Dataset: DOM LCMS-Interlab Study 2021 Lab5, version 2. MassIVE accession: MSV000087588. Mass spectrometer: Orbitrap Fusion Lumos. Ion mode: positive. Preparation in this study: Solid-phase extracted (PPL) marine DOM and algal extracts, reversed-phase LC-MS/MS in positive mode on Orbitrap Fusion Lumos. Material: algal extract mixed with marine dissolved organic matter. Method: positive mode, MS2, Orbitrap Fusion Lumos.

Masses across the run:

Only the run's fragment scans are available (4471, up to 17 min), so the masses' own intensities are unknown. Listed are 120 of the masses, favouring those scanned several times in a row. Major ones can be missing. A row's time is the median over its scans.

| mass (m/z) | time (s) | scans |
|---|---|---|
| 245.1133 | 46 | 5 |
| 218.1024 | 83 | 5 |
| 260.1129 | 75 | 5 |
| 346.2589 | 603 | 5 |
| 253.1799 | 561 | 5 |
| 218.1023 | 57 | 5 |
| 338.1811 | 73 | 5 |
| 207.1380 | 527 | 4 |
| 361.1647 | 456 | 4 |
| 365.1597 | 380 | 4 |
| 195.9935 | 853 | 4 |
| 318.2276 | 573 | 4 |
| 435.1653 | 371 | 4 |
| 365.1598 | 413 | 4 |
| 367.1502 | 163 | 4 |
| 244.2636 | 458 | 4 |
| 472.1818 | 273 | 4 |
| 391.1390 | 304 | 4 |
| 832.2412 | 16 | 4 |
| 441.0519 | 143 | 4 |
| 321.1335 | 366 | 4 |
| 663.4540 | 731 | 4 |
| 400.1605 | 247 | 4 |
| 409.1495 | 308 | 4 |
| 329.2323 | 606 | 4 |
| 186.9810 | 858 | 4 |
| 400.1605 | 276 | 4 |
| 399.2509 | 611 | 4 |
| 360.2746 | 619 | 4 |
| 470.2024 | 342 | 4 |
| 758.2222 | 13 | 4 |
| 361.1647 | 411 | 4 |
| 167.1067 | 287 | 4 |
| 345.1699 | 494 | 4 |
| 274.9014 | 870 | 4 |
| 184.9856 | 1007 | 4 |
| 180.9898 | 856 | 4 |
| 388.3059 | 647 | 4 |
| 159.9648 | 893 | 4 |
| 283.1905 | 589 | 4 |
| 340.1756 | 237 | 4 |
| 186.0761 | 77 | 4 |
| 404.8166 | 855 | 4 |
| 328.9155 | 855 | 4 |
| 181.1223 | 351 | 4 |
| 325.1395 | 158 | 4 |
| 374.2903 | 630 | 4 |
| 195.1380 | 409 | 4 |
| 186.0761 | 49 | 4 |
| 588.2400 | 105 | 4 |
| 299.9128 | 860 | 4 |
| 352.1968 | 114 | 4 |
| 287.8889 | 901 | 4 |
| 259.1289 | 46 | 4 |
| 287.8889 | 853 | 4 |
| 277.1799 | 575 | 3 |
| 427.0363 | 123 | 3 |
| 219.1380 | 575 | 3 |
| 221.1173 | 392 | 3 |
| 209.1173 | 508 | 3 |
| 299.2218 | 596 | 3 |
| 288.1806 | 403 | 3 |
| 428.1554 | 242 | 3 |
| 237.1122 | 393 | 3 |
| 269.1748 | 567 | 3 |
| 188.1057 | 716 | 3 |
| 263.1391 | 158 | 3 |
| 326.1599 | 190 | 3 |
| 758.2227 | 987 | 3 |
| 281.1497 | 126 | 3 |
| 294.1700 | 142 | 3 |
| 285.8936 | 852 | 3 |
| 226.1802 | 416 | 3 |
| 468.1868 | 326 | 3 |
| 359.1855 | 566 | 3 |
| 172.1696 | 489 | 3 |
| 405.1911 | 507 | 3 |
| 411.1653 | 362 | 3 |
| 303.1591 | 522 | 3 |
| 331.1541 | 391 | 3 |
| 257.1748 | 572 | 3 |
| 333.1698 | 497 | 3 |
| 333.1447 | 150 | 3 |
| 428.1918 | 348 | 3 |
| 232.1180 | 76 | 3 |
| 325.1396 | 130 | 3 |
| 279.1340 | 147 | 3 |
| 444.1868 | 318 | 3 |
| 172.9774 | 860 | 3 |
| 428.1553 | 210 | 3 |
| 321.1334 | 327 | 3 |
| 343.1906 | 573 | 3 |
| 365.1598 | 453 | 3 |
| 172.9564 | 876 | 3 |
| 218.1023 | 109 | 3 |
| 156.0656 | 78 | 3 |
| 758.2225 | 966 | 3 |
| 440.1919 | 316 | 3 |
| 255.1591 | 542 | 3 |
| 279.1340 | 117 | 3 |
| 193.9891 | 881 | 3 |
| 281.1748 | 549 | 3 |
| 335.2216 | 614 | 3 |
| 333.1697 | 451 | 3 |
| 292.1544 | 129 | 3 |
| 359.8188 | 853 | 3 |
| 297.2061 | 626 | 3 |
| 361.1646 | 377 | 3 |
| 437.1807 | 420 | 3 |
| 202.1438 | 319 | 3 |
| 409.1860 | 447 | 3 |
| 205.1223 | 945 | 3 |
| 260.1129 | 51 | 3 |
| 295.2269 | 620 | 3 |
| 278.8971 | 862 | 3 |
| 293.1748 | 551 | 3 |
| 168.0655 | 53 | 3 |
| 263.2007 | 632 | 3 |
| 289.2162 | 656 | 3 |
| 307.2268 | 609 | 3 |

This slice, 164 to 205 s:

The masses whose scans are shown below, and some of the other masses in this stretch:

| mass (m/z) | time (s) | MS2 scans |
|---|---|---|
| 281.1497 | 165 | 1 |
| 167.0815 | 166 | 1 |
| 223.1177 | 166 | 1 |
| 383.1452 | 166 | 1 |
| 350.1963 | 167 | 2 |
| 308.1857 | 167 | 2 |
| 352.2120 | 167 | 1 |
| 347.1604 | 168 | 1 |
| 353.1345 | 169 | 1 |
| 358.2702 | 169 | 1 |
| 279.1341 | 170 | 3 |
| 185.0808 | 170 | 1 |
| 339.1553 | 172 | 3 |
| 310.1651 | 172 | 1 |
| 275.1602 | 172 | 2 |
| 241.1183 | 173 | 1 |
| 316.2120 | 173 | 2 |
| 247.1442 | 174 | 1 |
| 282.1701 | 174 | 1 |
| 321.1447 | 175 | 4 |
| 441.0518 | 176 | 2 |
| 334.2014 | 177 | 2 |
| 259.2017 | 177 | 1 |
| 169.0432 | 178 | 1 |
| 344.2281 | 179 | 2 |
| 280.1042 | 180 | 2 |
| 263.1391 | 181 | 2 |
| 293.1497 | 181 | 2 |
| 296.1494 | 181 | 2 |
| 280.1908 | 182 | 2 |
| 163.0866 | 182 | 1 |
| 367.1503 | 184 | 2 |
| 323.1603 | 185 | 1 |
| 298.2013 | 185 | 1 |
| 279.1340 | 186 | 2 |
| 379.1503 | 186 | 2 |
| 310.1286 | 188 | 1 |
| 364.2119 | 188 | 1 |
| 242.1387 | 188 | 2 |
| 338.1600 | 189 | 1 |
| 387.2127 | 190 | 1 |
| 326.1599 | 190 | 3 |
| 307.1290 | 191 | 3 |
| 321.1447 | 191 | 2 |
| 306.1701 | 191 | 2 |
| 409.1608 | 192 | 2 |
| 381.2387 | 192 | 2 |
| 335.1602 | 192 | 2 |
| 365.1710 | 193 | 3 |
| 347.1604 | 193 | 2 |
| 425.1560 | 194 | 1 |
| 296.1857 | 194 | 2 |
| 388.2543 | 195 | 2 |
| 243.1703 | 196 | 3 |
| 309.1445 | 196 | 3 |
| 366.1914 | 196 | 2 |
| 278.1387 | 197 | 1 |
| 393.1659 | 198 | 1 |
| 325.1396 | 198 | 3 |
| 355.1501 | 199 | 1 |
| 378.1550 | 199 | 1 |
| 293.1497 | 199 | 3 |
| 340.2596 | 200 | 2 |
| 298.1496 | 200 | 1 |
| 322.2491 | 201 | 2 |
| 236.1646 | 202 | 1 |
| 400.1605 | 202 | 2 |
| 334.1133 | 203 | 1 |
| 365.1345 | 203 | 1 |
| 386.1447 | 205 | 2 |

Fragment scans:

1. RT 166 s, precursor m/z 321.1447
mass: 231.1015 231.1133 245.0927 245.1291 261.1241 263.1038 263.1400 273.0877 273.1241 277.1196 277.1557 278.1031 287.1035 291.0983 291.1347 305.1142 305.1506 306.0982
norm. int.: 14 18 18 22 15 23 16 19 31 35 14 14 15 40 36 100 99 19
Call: Composition C16H21N2O5+; not identified further. This scan alone may not settle the call.

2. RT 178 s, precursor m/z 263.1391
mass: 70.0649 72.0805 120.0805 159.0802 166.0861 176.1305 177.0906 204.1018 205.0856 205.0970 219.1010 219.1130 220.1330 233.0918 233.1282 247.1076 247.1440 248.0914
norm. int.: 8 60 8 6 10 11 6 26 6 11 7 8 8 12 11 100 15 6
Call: C14H19N2O3+; most likely C14H18N2O3 as [M+H]+. No structure assigned. Estimated probability 0.90.
Peak assignments: 247.1076 C13H15N2O3+ (loss of CH4); 233.1282 C13H17N2O2+ (loss of CH2O); 233.0918 C12H13N2O3+ (loss of C2H6); 220.1330 C13H18NO2+ (loss of HNCO); 219.1130 C12H15N2O2+ (loss of C2H4O); 219.1010 C13H15O3+ (loss of CH4N2); 205.0970 C11H13N2O2+ (loss of C3H6O); 205.0856 C12H13O3+ (loss of C2H6N2); 204.1018 C12H14NO2+ (loss of C2H5NO); 177.0906 C11H13O2+ (loss of C3H6N2O); 176.1305 C11H16N2+•; 166.0861 C9H12NO2+ (loss of C5H7NO); 159.0802 C11H11O+; 120.0805 C8H10N+; 72.0805 C4H10N+; 70.0649 C4H8N+

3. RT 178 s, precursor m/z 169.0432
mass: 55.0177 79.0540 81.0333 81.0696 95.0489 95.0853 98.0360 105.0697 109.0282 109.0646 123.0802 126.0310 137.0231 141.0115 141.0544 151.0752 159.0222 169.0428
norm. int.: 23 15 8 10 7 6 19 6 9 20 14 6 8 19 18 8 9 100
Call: Mass differences fit C2H4 to 141.0115. Low-mass fragments fit 109.0646 C7H9O+, 105.0697 C8H9+, 95.0489 C6H7O+, 81.0696 C6H9+, 81.0333 C5H5O+, 79.0540 C6H7+, 55.0177 C3H3O+. Formula candidates: C7H9N2OS+ 0.14.

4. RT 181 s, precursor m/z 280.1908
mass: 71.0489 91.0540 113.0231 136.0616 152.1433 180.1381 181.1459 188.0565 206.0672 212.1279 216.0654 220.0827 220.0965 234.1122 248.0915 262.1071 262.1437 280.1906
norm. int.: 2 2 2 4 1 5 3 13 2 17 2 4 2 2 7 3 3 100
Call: Tentative composition C16H26NO3+. This scan alone may not settle the call.

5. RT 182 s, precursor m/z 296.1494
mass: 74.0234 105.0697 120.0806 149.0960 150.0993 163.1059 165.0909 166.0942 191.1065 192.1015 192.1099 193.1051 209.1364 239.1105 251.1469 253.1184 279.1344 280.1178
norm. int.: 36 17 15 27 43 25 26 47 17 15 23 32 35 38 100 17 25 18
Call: Composition C15H22NO5+; not identified further. This scan alone may not settle the call. Some main peaks are unassigned, so the spectrum may be mixed.

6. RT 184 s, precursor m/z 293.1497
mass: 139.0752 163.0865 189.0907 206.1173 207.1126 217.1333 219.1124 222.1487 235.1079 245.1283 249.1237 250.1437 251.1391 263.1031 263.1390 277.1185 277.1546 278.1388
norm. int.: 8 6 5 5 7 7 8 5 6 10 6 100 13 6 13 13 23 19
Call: Probably not a sample metabolite as such: calcium adduct ion, CaC9H25N4O4+. Estimated probability 0.60.

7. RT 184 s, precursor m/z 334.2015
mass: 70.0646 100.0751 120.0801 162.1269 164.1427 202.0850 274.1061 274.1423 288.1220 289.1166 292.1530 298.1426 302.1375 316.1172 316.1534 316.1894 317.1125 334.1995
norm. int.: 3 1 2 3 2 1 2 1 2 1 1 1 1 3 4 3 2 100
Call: Tentative composition C19H28NO4+.

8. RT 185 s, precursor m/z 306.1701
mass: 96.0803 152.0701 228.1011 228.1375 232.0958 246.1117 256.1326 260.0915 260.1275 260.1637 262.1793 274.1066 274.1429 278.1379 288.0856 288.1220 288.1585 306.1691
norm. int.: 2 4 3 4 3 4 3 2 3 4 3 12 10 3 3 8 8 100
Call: Composition C17H24NO4+; not identified further. Estimated probability 0.99.
Peak assignments: 306.1691 C17H24NO4+ precursor; 288.1585 C17H22NO3+ (loss of H2O); 278.1379 C15H20NO4+ (loss of C2H4); 274.1429 C16H20NO3+ (loss of CH4O); 262.1793 C16H24NO2+ (loss of CO2); 260.1637 C16H22NO2+ (loss of CH2O2); 260.1275 C15H18NO3+ (loss of C2H6O); 256.1326 C16H18NO2+; 246.1117 C14H16NO3+ (loss of C3H8O); 232.0958 C13H14NO3+ (loss of C4H10O); 228.1375 C15H18NO+ (loss of C2H6O3); 228.1011 C14H14NO2+; 152.0701 C8H10NO2+; 96.0803 C6H10N+

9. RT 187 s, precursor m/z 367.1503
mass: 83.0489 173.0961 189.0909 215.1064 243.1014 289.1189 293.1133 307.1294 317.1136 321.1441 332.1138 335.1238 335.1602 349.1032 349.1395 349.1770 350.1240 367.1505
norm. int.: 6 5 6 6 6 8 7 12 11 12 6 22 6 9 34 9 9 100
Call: C17H23N2O7+; most likely C17H22N2O7 as [M+H]+. No structure assigned. Estimated probability 0.76.
Peak assignments: 367.1505 C17H23N2O7+ precursor; 349.1395 C17H21N2O6+ (loss of H2O); 335.1238 C16H19N2O6+ (loss of CH4O); 321.1441 C16H21N2O5+ (loss of CH2O2); 317.1136 C16H17N2O5+; 293.1133 C14H17N2O5+ (loss of C3H6O2); 243.1014 C15H15O3+; 215.1064 C14H15O2+; 189.0909 C12H13O2+; 173.0961 C12H13O+; 83.0489 C5H7O+

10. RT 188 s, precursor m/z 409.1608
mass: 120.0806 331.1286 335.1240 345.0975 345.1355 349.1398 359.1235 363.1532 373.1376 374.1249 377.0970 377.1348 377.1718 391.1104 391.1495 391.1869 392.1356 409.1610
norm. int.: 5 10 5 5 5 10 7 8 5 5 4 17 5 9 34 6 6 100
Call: C19H25N2O8+; most likely C19H24N2O8 as [M+H]+. No structure assigned. This scan alone may not settle the call. Estimated probability 0.70.
Peak assignments: 409.1610 C19H25N2O8+ precursor; 391.1495 C19H23N2O7+ (loss of H2O); 377.1348 C18H21N2O7+ (loss of CH4O); 359.1235 C18H19N2O6+; 349.1398 C17H21N2O6+ (loss of C2H4O2); 335.1240 C16H19N2O6+ (loss of C3H6O2); 331.1286 C17H19N2O5+ (loss of C2H6O3); 120.0806 C8H10N+

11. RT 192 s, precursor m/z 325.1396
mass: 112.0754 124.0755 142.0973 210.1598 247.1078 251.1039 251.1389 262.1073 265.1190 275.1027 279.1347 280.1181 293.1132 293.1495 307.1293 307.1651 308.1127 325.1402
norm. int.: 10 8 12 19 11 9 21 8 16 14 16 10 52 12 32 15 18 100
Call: Tentative composition C15H21N2O6+. Estimated probability 0.89.
Peak assignments: 325.1402 C15H21N2O6+ precursor; 308.1127 C15H18NO6+ (loss of NH3); 307.1293 C15H19N2O5+ (loss of H2O); 293.1132 C14H17N2O5+ (loss of CH4O); 280.1181 C14H18NO5+ (loss of CH3NO); 275.1027 C14H15N2O4+; 262.1073 C14H16NO4+ (loss of CH5NO2); 251.1389 C13H19N2O3+ (loss of C2H2O3); 247.1078 C13H15N2O3+ (loss of C2H6O3); 124.0755 C7H10NO+; 112.0754 C6H10NO+

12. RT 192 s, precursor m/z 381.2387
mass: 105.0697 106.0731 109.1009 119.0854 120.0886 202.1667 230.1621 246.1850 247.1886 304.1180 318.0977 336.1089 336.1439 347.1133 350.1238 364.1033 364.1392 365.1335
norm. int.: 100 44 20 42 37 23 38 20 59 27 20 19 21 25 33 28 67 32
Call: Tentative composition C20H33N2O5+. Another ion of the same compound would help confirm this.

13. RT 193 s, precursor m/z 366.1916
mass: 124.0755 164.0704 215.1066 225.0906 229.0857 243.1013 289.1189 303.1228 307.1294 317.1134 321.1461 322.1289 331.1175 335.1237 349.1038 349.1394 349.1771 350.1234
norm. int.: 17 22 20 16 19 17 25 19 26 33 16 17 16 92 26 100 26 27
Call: Tentative composition C19H28NO6+. Some main peaks are unassigned, so the spectrum may be mixed.

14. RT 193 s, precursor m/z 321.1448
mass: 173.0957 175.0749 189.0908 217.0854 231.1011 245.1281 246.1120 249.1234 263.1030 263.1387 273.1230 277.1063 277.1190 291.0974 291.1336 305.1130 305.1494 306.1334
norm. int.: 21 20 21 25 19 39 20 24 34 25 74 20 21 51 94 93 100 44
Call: Tentative composition C16H21N2O5+. Estimated probability 0.89.
Peak assignments: 305.1130 C15H17N2O5+ (loss of CH4); 291.1336 C15H19N2O4+ (loss of CH2O); 291.0974 C14H15N2O5+ (loss of C2H6); 277.1063 C15H17O5+ (loss of CH4N2); 273.1230 C15H17N2O3+ (loss of CH4O2); 263.1387 C14H19N2O3+ (loss of C2H2O2); 263.1030 C13H15N2O4+ (loss of C3H6O); 249.1234 C13H17N2O3+ (loss of C3H4O2); 246.1120 C14H16NO3+ (loss of C2H5NO2); 245.1281 C14H17N2O2+ (loss of C2H4O3); 231.1011 C14H15O3+ (loss of C2H6N2O2); 217.0854 C13H13O3+; 189.0908 C12H13O2+; 175.0749 C11H11O2+; 173.0957 C12H13O+

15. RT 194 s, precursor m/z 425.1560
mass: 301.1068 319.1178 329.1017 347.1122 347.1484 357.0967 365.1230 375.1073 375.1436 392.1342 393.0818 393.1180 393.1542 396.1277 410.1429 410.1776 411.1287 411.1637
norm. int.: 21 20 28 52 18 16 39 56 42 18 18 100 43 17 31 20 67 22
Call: Not annotated.

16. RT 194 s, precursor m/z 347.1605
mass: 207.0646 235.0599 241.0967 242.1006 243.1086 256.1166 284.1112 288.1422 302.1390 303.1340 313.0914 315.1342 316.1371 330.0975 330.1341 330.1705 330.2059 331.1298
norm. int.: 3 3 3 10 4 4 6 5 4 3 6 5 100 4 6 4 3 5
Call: Composition C18H23N2O5+; not identified further. This scan alone may not settle the call. Some main peaks are unassigned, so the spectrum may be mixed.

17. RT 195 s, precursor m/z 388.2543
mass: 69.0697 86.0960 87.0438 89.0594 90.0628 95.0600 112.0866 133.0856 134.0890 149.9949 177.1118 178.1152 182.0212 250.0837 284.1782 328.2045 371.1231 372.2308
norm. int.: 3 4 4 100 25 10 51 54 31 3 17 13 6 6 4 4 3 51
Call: Likely Octaethylene glycol, OCCOCCOCCOCCOCCOCCOCCOCCO (C16H34O9, [M+NH4]+). Some main peaks are unassigned, so the spectrum may be mixed.

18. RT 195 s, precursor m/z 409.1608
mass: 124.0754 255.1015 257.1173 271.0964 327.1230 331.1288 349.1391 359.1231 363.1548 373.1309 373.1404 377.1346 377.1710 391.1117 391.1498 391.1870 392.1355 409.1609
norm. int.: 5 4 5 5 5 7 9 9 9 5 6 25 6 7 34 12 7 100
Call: C19H25N2O8+; most likely C19H24N2O8 as [M+H]+. No structure assigned. Estimated probability 0.72.
Peak assignments: 409.1609 C19H25N2O8+ precursor; 391.1498 C19H23N2O7+ (loss of H2O); 377.1346 C18H21N2O7+ (loss of CH4O); 363.1548 C18H23N2O6+ (loss of CH2O2); 359.1231 C18H19N2O6+; 349.1391 C17H21N2O6+ (loss of C2H4O2); 331.1288 C17H19N2O5+ (loss of C2H6O3); 271.0964 C16H15O4+; 257.1173 C16H17O3+; 255.1015 C16H15O3+; 124.0754 C7H10NO+

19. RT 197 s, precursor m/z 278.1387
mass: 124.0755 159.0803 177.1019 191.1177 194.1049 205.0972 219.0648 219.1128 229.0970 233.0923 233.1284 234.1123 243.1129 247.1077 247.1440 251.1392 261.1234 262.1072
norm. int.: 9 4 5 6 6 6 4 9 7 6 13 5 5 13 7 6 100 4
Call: Tentative composition C15H20NO4+. The call may need more than this one scan. Some main peaks are unassigned, so the spectrum may be mixed.

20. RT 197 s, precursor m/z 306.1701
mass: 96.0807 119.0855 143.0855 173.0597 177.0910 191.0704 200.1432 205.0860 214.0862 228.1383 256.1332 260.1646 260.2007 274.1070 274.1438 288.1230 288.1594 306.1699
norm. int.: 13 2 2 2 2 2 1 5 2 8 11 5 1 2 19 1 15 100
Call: C17H24NO4+; most likely C17H23NO4 as [M+H]+. No structure assigned. Estimated probability 0.89.
Peak assignments: 306.1699 C17H24NO4+ precursor; 288.1594 C17H22NO3+ (loss of H2O); 274.1438 C16H20NO3+ (loss of CH4O); 260.1646 C16H22NO2+ (loss of CH2O2); 256.1332 C16H18NO2+; 228.1383 C15H18NO+ (loss of C2H6O3); 205.0860 C12H13O3+; 200.1432 C14H18N+; 191.0704 C11H11O3+; 177.0910 C11H13O2+; 173.0597 C11H9O2+; 143.0855 C11H11+; 119.0855 C9H11+; 96.0807 C6H10N+

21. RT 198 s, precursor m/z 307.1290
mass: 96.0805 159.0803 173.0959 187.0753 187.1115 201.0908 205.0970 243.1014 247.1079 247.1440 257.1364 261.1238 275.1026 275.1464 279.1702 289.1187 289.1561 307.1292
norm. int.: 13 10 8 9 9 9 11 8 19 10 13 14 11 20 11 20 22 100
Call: Tentative composition C15H19N2O5+. Estimated probability 0.55.
Peak assignments: 307.1292 C15H19N2O5+ precursor; 289.1187 C15H17N2O4+ (loss of H2O); 275.1026 C14H15N2O4+ (loss of CH4O); 261.1238 C14H17N2O3+ (loss of CH2O2); 247.1079 C13H15N2O3+ (loss of C2H4O2); 205.0970 C11H13N2O2+; 201.0908 C13H13O2+; 187.1115 C13H15O+; 187.0753 C12H11O2+; 173.0959 C12H13O+; 159.0803 C11H11O+; 96.0805 C6H10N+

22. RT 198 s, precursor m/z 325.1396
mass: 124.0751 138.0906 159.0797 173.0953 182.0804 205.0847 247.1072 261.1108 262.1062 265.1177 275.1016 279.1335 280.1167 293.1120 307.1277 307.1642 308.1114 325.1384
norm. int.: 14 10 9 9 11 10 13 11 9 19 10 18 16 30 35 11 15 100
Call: Composition C15H21N2O6+; not identified further. This scan alone may not settle the call. Estimated probability 0.97.
Peak assignments: 325.1384 C15H21N2O6+ precursor; 308.1114 C15H18NO6+ (loss of NH3); 307.1277 C15H19N2O5+ (loss of H2O); 293.1120 C14H17N2O5+ (loss of CH4O); 280.1167 C14H18NO5+ (loss of CH3NO); 279.1335 C14H19N2O4+ (loss of CH2O2); 275.1016 C14H15N2O4+; 265.1177 C13H17N2O4+ (loss of C2H4O2); 262.1062 C14H16NO4+ (loss of CH5NO2); 247.1072 C13H15N2O3+ (loss of C2H6O3); 205.0847 C12H13O3+; 182.0804 C9H12NO3+; 173.0953 C12H13O+; 159.0797 C11H11O+; 138.0906 C8H12NO+; 124.0751 C7H10NO+

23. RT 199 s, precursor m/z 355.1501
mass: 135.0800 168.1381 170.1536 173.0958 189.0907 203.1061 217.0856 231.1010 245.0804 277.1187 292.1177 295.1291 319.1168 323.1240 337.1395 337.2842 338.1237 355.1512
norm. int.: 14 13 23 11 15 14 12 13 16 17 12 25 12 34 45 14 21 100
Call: Tentative composition C16H23N2O7+. Estimated probability 0.79.
Peak assignments: 355.1512 C16H23N2O7+ precursor; 338.1237 C16H20NO7+ (loss of NH3); 337.1395 C16H21N2O6+ (loss of H2O); 323.1240 C15H19N2O6+ (loss of CH4O); 295.1291 C14H19N2O5+ (loss of C2H4O2); 292.1177 C15H18NO5+ (loss of CH5NO2); 277.1187 C14H17N2O4+ (loss of C2H6O3); 245.0804 C14H13O4+; 231.1010 C14H15O3+; 217.0856 C13H13O3+; 203.1061 C13H15O2+; 189.0907 C12H13O2+; 173.0958 C12H13O+; 170.1536 C10H20NO+; 168.1381 C10H18NO+; 135.0800 C9H11O+

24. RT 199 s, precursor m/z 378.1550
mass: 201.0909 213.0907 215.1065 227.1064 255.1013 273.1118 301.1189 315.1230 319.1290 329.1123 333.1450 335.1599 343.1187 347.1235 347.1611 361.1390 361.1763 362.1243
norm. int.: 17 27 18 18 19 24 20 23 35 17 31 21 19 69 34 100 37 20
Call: Tentative composition C19H24NO7+. Estimated probability 0.57.
Peak assignments: 315.1230 C18H19O5+ (loss of CH5NO2); 273.1118 C16H17O4+; 255.1013 C16H15O3+; 227.1064 C15H15O2+; 215.1065 C14H15O2+; 213.0907 C14H13O2+; 201.0909 C13H13O2+

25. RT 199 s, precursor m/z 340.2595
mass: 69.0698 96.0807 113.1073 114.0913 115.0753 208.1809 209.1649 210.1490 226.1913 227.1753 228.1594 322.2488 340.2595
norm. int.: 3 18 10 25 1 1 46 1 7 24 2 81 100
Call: Likely O=C1CCCCCNC(=O)CCCCCNC(=O)CCCCCN1 (C18H33N3O3, [M+H]+). Estimated probability 0.75. Class: Lactams.
Peak assignments: 340.2595 C18H34N3O3+ precursor; 322.2488 C18H32N3O2+ (loss of H2O); 227.1753 C12H23N2O2+; 226.1913 C12H24N3O+; 209.1649 C12H21N2O+; 114.0913 C6H12NO+; 113.1073 C6H13N2+; 96.0807 C6H10N+; 69.0698 C5H9+
Structure candidates for C18H33N3O3 [M+H]+, most likely first: O=C1CCCCCNC(=O)CCCCCNC(=O)CCCCCN1 0.75; not listed 0.25

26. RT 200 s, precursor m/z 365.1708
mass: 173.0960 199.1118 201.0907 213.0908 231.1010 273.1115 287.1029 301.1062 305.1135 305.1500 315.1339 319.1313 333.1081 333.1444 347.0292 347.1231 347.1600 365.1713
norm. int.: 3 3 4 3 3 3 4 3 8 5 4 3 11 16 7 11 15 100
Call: Composition C18H25N2O6+; not identified further. Estimated probability 0.97.
Peak assignments: 365.1713 C18H25N2O6+ precursor; 347.1600 C18H23N2O5+ (loss of H2O); 333.1444 C17H21N2O5+ (loss of CH4O); 315.1339 C17H19N2O4+; 305.1500 C16H21N2O4+ (loss of C2H4O2); 305.1135 C15H17N2O5+ (loss of C3H8O); 301.1062 C17H17O5+; 287.1029 C15H15N2O4+; 273.1115 C16H17O4+ (loss of C2H8N2O2); 231.1010 C14H15O3+; 213.0908 C14H13O2+; 201.0907 C13H13O2+; 199.1118 C14H15O+; 173.0960 C12H13O+

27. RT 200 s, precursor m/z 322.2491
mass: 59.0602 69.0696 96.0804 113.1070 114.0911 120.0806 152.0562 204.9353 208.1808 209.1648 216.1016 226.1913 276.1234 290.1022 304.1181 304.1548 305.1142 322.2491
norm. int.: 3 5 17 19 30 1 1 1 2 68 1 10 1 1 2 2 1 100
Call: Appears at about the same time as scan 25, and together they fit one molecule, C18H33N3O3, as [M+H]+ there and [M+H-H2O]+ here. So this ion is probably C18H32N3O2+.
Peak assignments: 322.2491 C18H32N3O2+ precursor; 226.1913 C12H24N3O+ (loss of C6H8O); 209.1648 C12H21N2O+; 114.0911 C6H12NO+; 113.1070 C6H13N2+; 96.0804 C6H10N+; 69.0696 C5H9+; 59.0602 C2H7N2+

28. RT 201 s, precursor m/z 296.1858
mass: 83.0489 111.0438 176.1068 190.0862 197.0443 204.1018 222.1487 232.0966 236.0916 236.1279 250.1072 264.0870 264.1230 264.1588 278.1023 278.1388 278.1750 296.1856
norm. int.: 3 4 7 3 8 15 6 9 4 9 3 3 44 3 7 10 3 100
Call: Low-mass fragments fit 111.0438 C6H7O2+, 83.0489 C5H7O+.

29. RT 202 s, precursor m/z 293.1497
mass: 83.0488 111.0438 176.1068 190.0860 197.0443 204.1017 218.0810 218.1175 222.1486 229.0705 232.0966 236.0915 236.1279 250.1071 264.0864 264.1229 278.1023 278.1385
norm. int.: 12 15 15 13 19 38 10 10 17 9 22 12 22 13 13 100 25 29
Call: Probably not a sample metabolite as such: calcium adduct ion, CaC9H25N4O4+. Estimated probability 0.61.

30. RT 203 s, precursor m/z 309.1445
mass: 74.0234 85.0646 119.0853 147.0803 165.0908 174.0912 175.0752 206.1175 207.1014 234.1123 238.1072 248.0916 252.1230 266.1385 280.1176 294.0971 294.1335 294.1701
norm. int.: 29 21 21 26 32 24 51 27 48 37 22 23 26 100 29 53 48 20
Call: Tentative composition C15H21N2O5+. Estimated probability 0.55.
Peak assignments: 280.1176 C14H18NO5+ (loss of CH3N); 266.1385 C14H20NO4+ (loss of HNCO); 252.1230 C13H18NO4+ (loss of C2H3NO); 248.0916 C13H14NO4+ (loss of C2H7NO); 238.1072 C12H16NO4+ (loss of C3H5NO); 234.1123 C13H16NO3+ (loss of C2H5NO2); 207.1014 C12H15O3+; 206.1175 C12H16NO2+; 175.0752 C11H11O2+; 174.0912 C11H12NO+; 165.0908 C10H13O2+; 147.0803 C10H11O+; 119.0853 C9H11+; 85.0646 C5H9O+; 74.0234 C2H4NO2+
Structure candidates for C15H20N2O5 [M+H]+, most likely first: CCCc1cc(C2=NC(C(=O)NO)CO2)cc(OC)c1OC 0.13; not listed 0.87

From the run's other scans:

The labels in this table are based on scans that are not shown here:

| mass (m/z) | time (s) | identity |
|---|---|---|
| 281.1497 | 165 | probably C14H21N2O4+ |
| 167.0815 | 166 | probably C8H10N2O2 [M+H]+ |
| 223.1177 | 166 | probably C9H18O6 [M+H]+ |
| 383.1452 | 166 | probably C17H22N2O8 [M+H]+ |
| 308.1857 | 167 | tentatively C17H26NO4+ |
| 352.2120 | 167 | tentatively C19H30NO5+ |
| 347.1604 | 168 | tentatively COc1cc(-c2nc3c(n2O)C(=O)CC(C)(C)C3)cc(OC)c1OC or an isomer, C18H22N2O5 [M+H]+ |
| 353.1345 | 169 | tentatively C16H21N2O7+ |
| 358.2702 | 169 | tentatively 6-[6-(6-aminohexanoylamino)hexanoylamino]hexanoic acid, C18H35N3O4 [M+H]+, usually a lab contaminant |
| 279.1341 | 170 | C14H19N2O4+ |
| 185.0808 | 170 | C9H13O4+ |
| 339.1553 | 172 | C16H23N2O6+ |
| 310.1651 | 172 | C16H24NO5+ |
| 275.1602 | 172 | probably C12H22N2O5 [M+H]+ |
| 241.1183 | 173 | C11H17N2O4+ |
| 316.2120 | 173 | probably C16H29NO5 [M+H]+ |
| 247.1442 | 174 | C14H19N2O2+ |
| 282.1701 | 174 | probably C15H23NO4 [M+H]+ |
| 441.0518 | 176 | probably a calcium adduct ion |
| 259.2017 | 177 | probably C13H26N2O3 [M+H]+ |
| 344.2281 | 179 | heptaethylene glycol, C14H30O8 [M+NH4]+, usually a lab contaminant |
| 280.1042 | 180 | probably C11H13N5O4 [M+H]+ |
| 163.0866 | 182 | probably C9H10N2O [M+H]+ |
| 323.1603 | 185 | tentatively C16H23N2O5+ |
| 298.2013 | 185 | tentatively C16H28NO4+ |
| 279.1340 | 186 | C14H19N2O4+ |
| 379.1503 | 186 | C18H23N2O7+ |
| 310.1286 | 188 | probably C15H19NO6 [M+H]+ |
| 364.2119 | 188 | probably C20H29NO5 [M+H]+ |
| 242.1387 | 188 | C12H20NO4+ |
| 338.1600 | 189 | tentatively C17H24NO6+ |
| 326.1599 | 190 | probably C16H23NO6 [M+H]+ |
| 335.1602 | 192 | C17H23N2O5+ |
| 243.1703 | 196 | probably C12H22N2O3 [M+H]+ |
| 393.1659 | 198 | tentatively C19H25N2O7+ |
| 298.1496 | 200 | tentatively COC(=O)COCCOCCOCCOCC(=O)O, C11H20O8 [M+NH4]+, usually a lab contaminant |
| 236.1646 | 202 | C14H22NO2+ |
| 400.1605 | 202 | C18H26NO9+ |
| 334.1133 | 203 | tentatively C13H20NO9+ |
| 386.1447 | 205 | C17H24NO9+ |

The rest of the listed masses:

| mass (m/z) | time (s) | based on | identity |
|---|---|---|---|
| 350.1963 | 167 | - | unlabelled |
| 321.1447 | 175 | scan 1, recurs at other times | probably C16H21N2O5+ (perhaps background, or a peak's tail) |
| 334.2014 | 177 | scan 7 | tentatively C19H28NO4+ |
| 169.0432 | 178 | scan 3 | unlabelled |
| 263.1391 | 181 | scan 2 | probably C14H18N2O3 [M+H]+ |
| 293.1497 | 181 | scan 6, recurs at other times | probably a calcium adduct ion (perhaps background, or a peak's tail) |
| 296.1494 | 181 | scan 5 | probably C15H22NO5+ (the spectrum may be mixed) |
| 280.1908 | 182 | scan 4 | tentatively C16H26NO3+ |
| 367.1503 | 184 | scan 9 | probably C17H22N2O7 [M+H]+ |
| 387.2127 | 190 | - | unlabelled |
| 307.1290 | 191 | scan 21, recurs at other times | tentatively C15H19N2O5+ (perhaps background, or a peak's tail) |
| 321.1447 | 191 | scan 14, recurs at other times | tentatively C16H21N2O5+ (perhaps background, or a peak's tail) |
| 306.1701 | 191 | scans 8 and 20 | probably C17H23NO4 [M+H]+ |
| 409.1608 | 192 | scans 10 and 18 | probably C19H24N2O8 [M+H]+ |
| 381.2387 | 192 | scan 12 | tentatively C20H33N2O5+ |
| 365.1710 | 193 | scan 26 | C18H25N2O6+ |
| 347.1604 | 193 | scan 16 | probably C18H23N2O5+ (the spectrum may be mixed) |
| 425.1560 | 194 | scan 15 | unlabelled |
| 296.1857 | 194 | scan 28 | unlabelled |
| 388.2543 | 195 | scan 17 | likely Octaethylene glycol, C16H34O9 [M+NH4]+ (the spectrum may be mixed), usually a lab contaminant |
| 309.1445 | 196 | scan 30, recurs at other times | tentatively C15H21N2O5+ (perhaps background, or a peak's tail) |
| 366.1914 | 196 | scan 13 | tentatively C19H28NO6+ (the spectrum may be mixed) |
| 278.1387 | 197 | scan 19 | tentatively C15H20NO4+ (the spectrum may be mixed) |
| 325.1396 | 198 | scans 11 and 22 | tentatively C15H21N2O6+ |
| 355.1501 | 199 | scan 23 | tentatively C16H23N2O7+ |
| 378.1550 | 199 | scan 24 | tentatively C19H24NO7+ |
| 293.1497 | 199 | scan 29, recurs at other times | probably a calcium adduct ion (perhaps background, or a peak's tail) |
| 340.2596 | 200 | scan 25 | likely O=C1CCCCCNC(=O)CCCCCNC(=O)CCCCCN1, C18H33N3O3 [M+H]+, usually a lab contaminant |
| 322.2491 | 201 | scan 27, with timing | probably [M+H-H2O]+ of the molecule that gives 340.2596 (likely O=C1CCCCCNC(=O)CCCCCNC(=O)CCCCCN1), usually a lab contaminant |
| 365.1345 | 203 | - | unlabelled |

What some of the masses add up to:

- At 200 s, 2 masses probably come from one molecule, likely O=C1CCCCCNC(=O)CCCCCNC(=O)CCCCCN1 (C18H33N3O3), usually a lab contaminant: 340.2596 [M+H]+ and 322.2491 [M+H-H2O]+.